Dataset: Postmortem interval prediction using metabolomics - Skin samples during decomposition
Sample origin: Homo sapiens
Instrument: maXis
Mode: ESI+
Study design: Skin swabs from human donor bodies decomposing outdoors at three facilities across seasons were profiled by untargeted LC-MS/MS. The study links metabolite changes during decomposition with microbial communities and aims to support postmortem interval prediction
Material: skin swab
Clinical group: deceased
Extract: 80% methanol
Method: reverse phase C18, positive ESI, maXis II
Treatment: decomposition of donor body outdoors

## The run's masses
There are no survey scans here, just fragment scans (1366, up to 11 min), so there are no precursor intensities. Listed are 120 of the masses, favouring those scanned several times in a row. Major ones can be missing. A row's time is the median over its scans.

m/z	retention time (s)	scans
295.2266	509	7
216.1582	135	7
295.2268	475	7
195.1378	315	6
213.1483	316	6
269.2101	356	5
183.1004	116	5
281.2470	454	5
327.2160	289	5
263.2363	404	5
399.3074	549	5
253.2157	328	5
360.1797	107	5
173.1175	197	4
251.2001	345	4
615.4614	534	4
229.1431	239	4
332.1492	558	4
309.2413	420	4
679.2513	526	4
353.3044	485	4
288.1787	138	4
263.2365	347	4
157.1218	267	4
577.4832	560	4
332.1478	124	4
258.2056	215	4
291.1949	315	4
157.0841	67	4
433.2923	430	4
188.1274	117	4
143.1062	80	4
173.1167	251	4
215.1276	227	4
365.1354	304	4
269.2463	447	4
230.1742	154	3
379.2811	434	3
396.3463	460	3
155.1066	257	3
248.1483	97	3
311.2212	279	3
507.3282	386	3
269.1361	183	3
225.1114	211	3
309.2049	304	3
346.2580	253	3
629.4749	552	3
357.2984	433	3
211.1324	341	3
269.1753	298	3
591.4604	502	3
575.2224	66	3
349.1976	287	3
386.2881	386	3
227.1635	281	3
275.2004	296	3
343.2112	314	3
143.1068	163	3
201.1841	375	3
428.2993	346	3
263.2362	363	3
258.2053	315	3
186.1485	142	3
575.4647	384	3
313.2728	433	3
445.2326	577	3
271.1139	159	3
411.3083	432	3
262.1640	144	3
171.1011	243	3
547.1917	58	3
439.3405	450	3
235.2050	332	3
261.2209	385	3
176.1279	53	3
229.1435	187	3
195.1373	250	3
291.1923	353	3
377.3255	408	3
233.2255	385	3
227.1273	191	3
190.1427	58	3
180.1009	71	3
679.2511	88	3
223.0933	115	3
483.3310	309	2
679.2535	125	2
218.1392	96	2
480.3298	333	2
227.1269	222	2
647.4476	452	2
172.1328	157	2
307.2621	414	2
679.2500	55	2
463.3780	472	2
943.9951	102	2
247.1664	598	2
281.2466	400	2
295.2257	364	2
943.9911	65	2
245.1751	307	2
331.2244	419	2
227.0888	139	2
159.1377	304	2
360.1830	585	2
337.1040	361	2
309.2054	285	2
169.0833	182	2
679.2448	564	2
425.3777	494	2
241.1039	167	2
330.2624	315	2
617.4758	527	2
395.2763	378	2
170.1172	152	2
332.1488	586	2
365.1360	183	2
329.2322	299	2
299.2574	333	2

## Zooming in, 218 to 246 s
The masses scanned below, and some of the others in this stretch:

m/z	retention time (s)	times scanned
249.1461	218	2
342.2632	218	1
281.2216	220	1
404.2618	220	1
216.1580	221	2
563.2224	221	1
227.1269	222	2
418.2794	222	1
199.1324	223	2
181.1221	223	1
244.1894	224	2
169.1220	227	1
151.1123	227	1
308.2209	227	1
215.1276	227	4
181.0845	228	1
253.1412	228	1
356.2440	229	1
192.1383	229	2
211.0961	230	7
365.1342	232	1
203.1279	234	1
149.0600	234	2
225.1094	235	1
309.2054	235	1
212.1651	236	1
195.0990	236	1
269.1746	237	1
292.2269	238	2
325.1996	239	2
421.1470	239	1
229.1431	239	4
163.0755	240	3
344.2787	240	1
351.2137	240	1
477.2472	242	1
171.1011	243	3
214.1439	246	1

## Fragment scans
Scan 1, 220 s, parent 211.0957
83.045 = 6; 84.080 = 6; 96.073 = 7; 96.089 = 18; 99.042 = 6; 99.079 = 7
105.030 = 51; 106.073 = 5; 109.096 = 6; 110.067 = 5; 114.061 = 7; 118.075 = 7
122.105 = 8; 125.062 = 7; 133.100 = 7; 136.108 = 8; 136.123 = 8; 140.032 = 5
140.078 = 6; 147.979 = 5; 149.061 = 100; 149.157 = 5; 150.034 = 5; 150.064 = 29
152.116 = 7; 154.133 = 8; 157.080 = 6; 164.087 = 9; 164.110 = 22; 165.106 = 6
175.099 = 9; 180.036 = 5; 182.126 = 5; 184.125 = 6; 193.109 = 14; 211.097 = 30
Composition C11H15O4+; not identified further. This scan alone may not settle the call.

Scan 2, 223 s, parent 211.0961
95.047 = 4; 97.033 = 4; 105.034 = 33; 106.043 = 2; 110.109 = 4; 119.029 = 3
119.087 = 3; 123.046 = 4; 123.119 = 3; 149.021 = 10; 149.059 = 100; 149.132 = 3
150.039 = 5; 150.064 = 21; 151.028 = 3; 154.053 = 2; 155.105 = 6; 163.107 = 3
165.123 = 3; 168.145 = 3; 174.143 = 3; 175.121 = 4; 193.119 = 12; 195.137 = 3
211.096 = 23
[M+H]+ of C11H14O4, probably 2-(2-Hydroxyethoxy)ethyl benzoate, O=C(OCCOCCO)c1ccccc1. (p = 0.76). Class: Benzene and substituted derivatives. This scan alone may not settle the call.
Candidates for C11H14O4 [M+H]+, with the chance of each:
  2-(2-Hydroxyethoxy)ethyl benzoate, O=C(OCCOCCO)c1ccccc1: 0.76
  something else: 0.24
Peaks:
  211.096 = C11H15O4+ (precursor)
  155.105 = C9H15O2+ (loss of C2O2)
  149.059 = C9H9O2+ (loss of C2H6O2)
  123.046 = C7H7O2+ (loss of C4H8O2)
  105.034 = C7H5O+ benzoyl

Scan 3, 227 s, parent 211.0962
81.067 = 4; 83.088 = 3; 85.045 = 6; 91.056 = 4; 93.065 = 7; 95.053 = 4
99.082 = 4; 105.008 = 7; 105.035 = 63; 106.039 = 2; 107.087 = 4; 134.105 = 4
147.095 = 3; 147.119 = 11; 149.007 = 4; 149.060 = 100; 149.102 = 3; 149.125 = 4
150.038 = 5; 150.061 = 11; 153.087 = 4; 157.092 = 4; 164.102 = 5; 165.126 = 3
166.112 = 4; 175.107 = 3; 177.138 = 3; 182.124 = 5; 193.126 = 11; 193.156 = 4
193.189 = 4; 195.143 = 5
Likely formula C11H14O4 ([M+H]+, ion C11H15O4+). This scan alone may not settle the call. (p = 0.82).
Candidates for C11H14O4 [M+H]+, with the chance of each:
  2-(2-Hydroxyethoxy)ethyl benzoate, O=C(OCCOCCO)c1ccccc1: 0.22
  2-(methoxymethoxy)ethyl benzoate, COCOCCOC(=O)c1ccccc1: 0.04
  something else: 0.74
Peaks:
  149.060 = C9H9O2+ (loss of C2H6O2)
  105.035 = C7H5O+ (loss of C4H10O3)
  91.056 = C7H7+ (loss of C4H8O4)

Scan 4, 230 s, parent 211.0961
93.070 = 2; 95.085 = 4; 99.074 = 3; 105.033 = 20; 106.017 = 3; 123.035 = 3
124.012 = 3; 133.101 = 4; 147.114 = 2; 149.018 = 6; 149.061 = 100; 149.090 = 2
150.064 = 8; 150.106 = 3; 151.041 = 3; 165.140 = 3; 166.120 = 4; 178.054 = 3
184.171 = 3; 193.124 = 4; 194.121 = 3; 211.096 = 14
[M+H]+ of C11H14O4, probably 2-(2-Hydroxyethoxy)ethyl benzoate, O=C(OCCOCCO)c1ccccc1. (p = 0.76). Class: Benzene and substituted derivatives. This scan alone may not settle the call.
Candidates for C11H14O4 [M+H]+, with the chance of each:
  2-(2-Hydroxyethoxy)ethyl benzoate, O=C(OCCOCCO)c1ccccc1: 0.76
  something else: 0.24
Peaks:
  211.096 = C11H15O4+ (precursor)
  149.061 = C9H9O2+ (loss of C2H6O2)
  105.033 = C7H5O+ benzoyl

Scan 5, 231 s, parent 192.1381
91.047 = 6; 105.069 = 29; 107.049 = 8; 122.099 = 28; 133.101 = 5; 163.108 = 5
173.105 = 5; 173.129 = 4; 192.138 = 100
Ion formula probably C12H18NO+.

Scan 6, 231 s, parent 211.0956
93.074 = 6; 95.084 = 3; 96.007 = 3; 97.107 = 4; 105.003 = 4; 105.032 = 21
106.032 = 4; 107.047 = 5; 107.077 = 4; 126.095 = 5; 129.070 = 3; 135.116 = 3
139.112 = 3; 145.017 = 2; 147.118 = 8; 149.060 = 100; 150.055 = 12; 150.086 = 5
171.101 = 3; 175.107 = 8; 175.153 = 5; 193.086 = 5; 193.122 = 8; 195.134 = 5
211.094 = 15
Likely formula C11H14O4 ([M+H]+, ion C11H15O4+). This scan alone may not settle the call. (p = 0.82).
Candidates for C11H14O4 [M+H]+, with the chance of each:
  2-(2-Hydroxyethoxy)ethyl benzoate, O=C(OCCOCCO)c1ccccc1: 0.22
  2-(methoxymethoxy)ethyl benzoate, COCOCCOC(=O)c1ccccc1: 0.04
  something else: 0.74
Peaks:
  193.086 = C11H13O3+ (loss of H2O)
  149.060 = C9H9O2+ (loss of C2H6O2)
  105.032 = C7H5O+ (loss of C4H10O3)

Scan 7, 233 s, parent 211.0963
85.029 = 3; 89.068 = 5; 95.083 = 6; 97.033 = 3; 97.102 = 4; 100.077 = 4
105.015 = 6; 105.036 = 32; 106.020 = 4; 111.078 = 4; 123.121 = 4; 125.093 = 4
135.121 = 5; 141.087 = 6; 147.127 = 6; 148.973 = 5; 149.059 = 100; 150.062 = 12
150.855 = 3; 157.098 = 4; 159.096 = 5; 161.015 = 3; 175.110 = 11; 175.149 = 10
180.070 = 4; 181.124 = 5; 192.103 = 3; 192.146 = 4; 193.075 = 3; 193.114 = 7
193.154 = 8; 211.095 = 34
[M+H]+ of C11H14O4; best candidate, uncertain: 2-(2-Hydroxyethoxy)ethyl benzoate, O=C(OCCOCCO)c1ccccc1. (p = 0.51).
Candidates for C11H14O4 [M+H]+, with the chance of each:
  2-(2-Hydroxyethoxy)ethyl benzoate, O=C(OCCOCCO)c1ccccc1: 0.51
  something else: 0.49
Peaks:
  211.095 = C11H15O4+ (precursor)
  149.059 = C9H9O2+ (loss of C2H6O2)
  97.102 = C7H13+ (loss of C4H2O4)

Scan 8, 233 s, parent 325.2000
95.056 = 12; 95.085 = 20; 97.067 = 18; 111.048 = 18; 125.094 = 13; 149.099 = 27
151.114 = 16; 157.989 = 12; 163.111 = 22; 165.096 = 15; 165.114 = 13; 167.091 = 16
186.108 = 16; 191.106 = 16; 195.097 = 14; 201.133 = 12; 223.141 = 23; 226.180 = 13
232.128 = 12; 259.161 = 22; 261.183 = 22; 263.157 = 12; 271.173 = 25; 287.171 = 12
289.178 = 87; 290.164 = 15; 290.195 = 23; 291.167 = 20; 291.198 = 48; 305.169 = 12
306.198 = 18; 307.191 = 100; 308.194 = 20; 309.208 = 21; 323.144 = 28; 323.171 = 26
Neutral losses: H2O to 307.191, H2O + NH3 to 290.164, 2 H2O to 289.178, CH2O2 + H2O to 261.183. Fragments with one fitting formula: 151.114 C10H15O+.

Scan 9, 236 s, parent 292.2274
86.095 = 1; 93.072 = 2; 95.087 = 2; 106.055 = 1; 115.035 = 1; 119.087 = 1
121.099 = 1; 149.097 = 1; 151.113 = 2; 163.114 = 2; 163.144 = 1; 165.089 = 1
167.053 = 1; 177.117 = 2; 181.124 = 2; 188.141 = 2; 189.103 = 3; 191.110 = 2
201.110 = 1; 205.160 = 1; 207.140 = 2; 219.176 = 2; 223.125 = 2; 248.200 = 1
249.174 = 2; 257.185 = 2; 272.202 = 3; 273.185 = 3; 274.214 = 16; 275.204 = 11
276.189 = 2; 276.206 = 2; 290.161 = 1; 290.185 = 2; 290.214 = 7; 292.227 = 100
Composition C18H30NO2+; not identified further. (p = 0.97).
Peaks:
  292.227 = C18H30NO2+ (precursor)
  275.204 = C18H27O2+ (loss of NH3)
  274.214 = C18H28NO+ (loss of H2O)
  248.200 = C16H26NO+ (loss of C2H4O)
  219.176 = C15H23O+ (loss of C3H7NO)
  207.140 = C13H19O2+ (loss of C5H11N)
  205.160 = C14H21O+ (loss of C4H9NO)
  181.124 = C11H17O2+ (loss of C7H13N)
  151.113 = C10H15O+ (loss of C8H15NO)
  149.097 = C10H13O+ (loss of C8H17NO)
  121.099 = C9H13+ (loss of C9H17NO2)
  119.087 = C9H11+ (loss of C9H19NO2)
  95.087 = C7H11+ (loss of C11H19NO2)
  86.095 = C5H12N+

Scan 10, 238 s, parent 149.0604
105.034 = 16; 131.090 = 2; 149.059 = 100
Composition C9H9O2+; not identified further. This scan alone may not settle the call. (p = 0.92).
Candidates, with the chance of each:
  Cinnamic acid, O=C(O)C=Cc1ccccc1 as [M+H]+: 0.19
  Vinyl benzoate, C=COC(=O)c1ccccc1 as [M+H]+: 0.07
  2-Hydroxyethyl benzoate, O=C(OCCO)c1ccccc1 as [M+H-H2O]+: 0.04
  2-phenyl-1,3-dioxolan-2-ol, OC1(c2ccccc2)OCCO1 as [M+H-H2O]+: 0.03
  something else: 0.67
Peaks:
  149.059 = C9H9O2+ (precursor)
  105.034 = C7H5O+ (loss of C2H4O)

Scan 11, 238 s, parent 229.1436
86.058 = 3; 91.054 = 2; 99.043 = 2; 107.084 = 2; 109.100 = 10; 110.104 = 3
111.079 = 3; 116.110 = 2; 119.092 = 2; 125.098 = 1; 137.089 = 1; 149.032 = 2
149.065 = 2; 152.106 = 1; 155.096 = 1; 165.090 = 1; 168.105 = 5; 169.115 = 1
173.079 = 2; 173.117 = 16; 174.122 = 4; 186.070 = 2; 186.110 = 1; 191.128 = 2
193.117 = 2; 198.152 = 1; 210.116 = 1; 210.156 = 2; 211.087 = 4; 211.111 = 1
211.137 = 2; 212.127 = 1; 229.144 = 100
Ion formula probably C12H21O4+. This scan alone may not settle the call. (p = 0.79).
Peaks:
  229.144 = C12H21O4+ (precursor)
  191.128 = C9H19O4+ (loss of C3H2)
  173.117 = C9H17O3+ (loss of C3H4O)
  173.079 = C8H13O4+ (loss of C4H8)
  165.090 = C10H13O2+
  111.079 = C7H11O+ (loss of C5H10O3)
  109.100 = C8H13+ (loss of C4H8O4)
  99.043 = C5H7O2+ (loss of C7H14O2)
  91.054 = C7H7+

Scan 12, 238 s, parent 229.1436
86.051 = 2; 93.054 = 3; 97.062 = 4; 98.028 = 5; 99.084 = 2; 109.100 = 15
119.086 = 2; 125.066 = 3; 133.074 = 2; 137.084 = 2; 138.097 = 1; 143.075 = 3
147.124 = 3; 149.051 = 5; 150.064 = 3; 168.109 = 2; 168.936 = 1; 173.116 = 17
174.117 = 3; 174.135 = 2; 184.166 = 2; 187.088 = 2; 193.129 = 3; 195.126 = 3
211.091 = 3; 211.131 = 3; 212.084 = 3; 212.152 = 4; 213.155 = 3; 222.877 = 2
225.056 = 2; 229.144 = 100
Ion formula probably C12H21O4+. This scan alone may not settle the call.

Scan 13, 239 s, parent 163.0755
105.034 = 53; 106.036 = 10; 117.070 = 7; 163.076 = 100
Likely formula C10H10O2 ([M+H]+, ion C10H11O2+). (p = 0.90).
Candidates for C10H10O2 [M+H]+, with the chance of each:
  Benzoylacetone, CC(=O)CC(=O)c1ccccc1: 0.30
  1-(7-methoxycyclohepta-1,3,4,6-tetraen-1-yl)ethanone, COC1=CC=C=CC=C1C(C)=O: 0.22
  Allyl benzoate, C=CCOC(=O)c1ccccc1: 0.10
  something else: 0.38
Peaks:
  163.076 = C10H11O2+ (precursor)
  117.070 = C9H9+ (loss of CH2O2)
  105.034 = C7H5O+ (loss of C3H6O)

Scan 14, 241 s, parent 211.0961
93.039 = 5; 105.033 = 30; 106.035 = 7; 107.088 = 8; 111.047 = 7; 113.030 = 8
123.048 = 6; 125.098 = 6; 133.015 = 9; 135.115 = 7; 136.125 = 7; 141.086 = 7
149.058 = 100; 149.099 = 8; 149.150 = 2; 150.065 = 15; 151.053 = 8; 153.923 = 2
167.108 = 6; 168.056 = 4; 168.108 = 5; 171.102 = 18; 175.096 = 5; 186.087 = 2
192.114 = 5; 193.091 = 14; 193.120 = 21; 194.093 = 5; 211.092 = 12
Likely formula C11H14O4 ([M+H]+, ion C11H15O4+). (p = 0.71).
Candidates for C11H14O4 [M+H]+, with the chance of each:
  2-(2-Hydroxyethoxy)ethyl benzoate, O=C(OCCOCCO)c1ccccc1: 0.19
  something else: 0.81
Peaks:
  167.108 = C10H15O2+ (loss of CO2)
  149.058 = C9H9O2+ (loss of C2H6O2)
  105.033 = C7H5O+ (loss of C4H10O3)

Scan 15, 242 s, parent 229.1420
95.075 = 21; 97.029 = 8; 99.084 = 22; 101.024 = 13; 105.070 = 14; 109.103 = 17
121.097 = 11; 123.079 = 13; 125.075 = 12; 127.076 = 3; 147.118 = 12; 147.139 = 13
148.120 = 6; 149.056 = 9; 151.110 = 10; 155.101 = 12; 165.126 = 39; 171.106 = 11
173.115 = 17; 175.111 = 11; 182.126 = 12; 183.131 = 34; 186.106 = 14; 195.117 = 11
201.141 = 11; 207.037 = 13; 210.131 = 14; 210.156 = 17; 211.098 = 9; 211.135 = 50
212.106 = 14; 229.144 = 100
Ion formula probably C12H21O4+.

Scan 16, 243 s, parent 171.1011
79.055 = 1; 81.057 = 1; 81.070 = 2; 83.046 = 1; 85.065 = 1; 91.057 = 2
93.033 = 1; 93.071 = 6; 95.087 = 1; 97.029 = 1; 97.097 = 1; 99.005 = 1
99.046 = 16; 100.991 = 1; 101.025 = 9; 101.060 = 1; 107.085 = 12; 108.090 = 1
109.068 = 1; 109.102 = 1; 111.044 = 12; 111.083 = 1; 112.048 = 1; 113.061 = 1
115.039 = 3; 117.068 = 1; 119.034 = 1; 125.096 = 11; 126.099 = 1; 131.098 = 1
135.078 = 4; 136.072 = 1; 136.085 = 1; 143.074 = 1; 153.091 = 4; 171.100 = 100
Likely formula C9H14O3 ([M+H]+, ion C9H15O3+). (p = 0.95).
Peaks:
  171.100 = C9H15O3+ (precursor)
  153.091 = C9H13O2+ (loss of H2O)
  125.096 = C8H13O+ (loss of CH2O2)
  117.068 = C9H9+ (loss of 3 H2O)
  115.039 = C5H7O3+ (loss of C4H8)
  113.061 = C6H9O2+ (loss of C3H6O)
  111.044 = C6H7O2+ (loss of C3H8O)
  109.102 = C8H13+ (loss of CH2O3)
  107.085 = C8H11+ (loss of CH2O2 + H2O)
  101.060 = C5H9O2+ (loss of C4H6O)
  97.029 = C5H5O2+ (loss of C4H10O)
  95.087 = C7H11+ (loss of C2H4O3)
  93.071 = C7H9+ (loss of C2H6O3)
  85.065 = C5H9O+ (loss of C4H6O2)
  81.070 = C6H9+ (loss of C3H6O3)
  79.055 = C6H7+ (loss of C3H8O3)

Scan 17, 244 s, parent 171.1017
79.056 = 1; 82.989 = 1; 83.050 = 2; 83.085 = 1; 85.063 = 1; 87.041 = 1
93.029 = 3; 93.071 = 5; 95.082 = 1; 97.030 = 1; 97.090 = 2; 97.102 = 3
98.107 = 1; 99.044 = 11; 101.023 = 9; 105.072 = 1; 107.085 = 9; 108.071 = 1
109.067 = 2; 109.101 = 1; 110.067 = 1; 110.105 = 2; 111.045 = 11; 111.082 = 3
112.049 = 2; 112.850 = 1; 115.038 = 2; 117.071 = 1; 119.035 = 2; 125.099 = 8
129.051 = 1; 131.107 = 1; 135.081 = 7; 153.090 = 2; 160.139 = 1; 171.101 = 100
Composition C9H15O3+; not identified further. (p = 1.00).
Peaks:
  171.101 = C9H15O3+ (precursor)
  153.090 = C9H13O2+ (loss of H2O)
  135.081 = C9H11O+ (loss of 2 H2O)
  117.071 = C9H9+ (loss of 3 H2O)
  115.038 = C5H7O3+ (loss of C4H8)
  111.082 = C7H11O+ (loss of C2H4O2)
  111.045 = C6H7O2+ (loss of C3H8O)
  109.101 = C8H13+ (loss of CH2O3)
  107.085 = C8H11+ (loss of CH2O2 + H2O)
  105.072 = C8H9+
  101.023 = C4H5O3+ (loss of C5H10)
  99.044 = C5H7O2+ (loss of C4H8O)
  97.102 = C7H13+ (loss of C2H2O3)
  97.030 = C5H5O2+ (loss of C4H10O)
  93.071 = C7H9+ (loss of C2H6O3)
  85.063 = C5H9O+ (loss of C4H6O2)
  83.085 = C6H11+ (loss of C3H4O3)
  83.050 = C5H7O+ (loss of C4H8O2)
  79.056 = C6H7+ (loss of C3H8O3)

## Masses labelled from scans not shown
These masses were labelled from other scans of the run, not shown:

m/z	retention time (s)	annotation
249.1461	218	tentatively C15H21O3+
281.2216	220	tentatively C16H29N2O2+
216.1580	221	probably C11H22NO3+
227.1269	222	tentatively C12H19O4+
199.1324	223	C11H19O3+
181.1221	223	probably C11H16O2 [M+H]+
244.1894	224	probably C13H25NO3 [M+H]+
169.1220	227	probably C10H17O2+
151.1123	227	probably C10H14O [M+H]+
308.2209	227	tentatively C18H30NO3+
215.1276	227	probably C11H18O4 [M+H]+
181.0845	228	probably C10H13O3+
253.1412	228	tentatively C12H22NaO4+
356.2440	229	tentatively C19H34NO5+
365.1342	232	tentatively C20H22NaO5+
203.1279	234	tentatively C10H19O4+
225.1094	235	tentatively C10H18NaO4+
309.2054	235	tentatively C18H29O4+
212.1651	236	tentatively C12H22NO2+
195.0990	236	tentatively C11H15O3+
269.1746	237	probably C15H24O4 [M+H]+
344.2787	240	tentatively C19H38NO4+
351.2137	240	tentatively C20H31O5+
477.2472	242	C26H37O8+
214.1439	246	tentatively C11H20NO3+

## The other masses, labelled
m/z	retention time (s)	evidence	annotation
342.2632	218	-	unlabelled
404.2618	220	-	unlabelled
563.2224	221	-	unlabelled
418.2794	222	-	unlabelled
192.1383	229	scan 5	tentatively C12H18NO+
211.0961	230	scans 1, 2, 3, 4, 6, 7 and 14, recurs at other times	likely 2-(2-Hydroxyethoxy)ethyl benzoate, C11H14O4 [M+H]+, usually a lab contaminant (perhaps background, or a peak's tail)
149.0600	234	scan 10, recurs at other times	probably C9H9O2+ (perhaps background, or a peak's tail)
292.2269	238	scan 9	C18H30NO2+
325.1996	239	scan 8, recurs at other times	unlabelled (perhaps background, or a peak's tail)
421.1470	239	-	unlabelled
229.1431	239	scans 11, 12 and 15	tentatively C12H21O4+
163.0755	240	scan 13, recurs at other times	probably C10H10O2 [M+H]+ (perhaps background, or a peak's tail)
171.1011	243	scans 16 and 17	probably C9H14O3 [M+H]+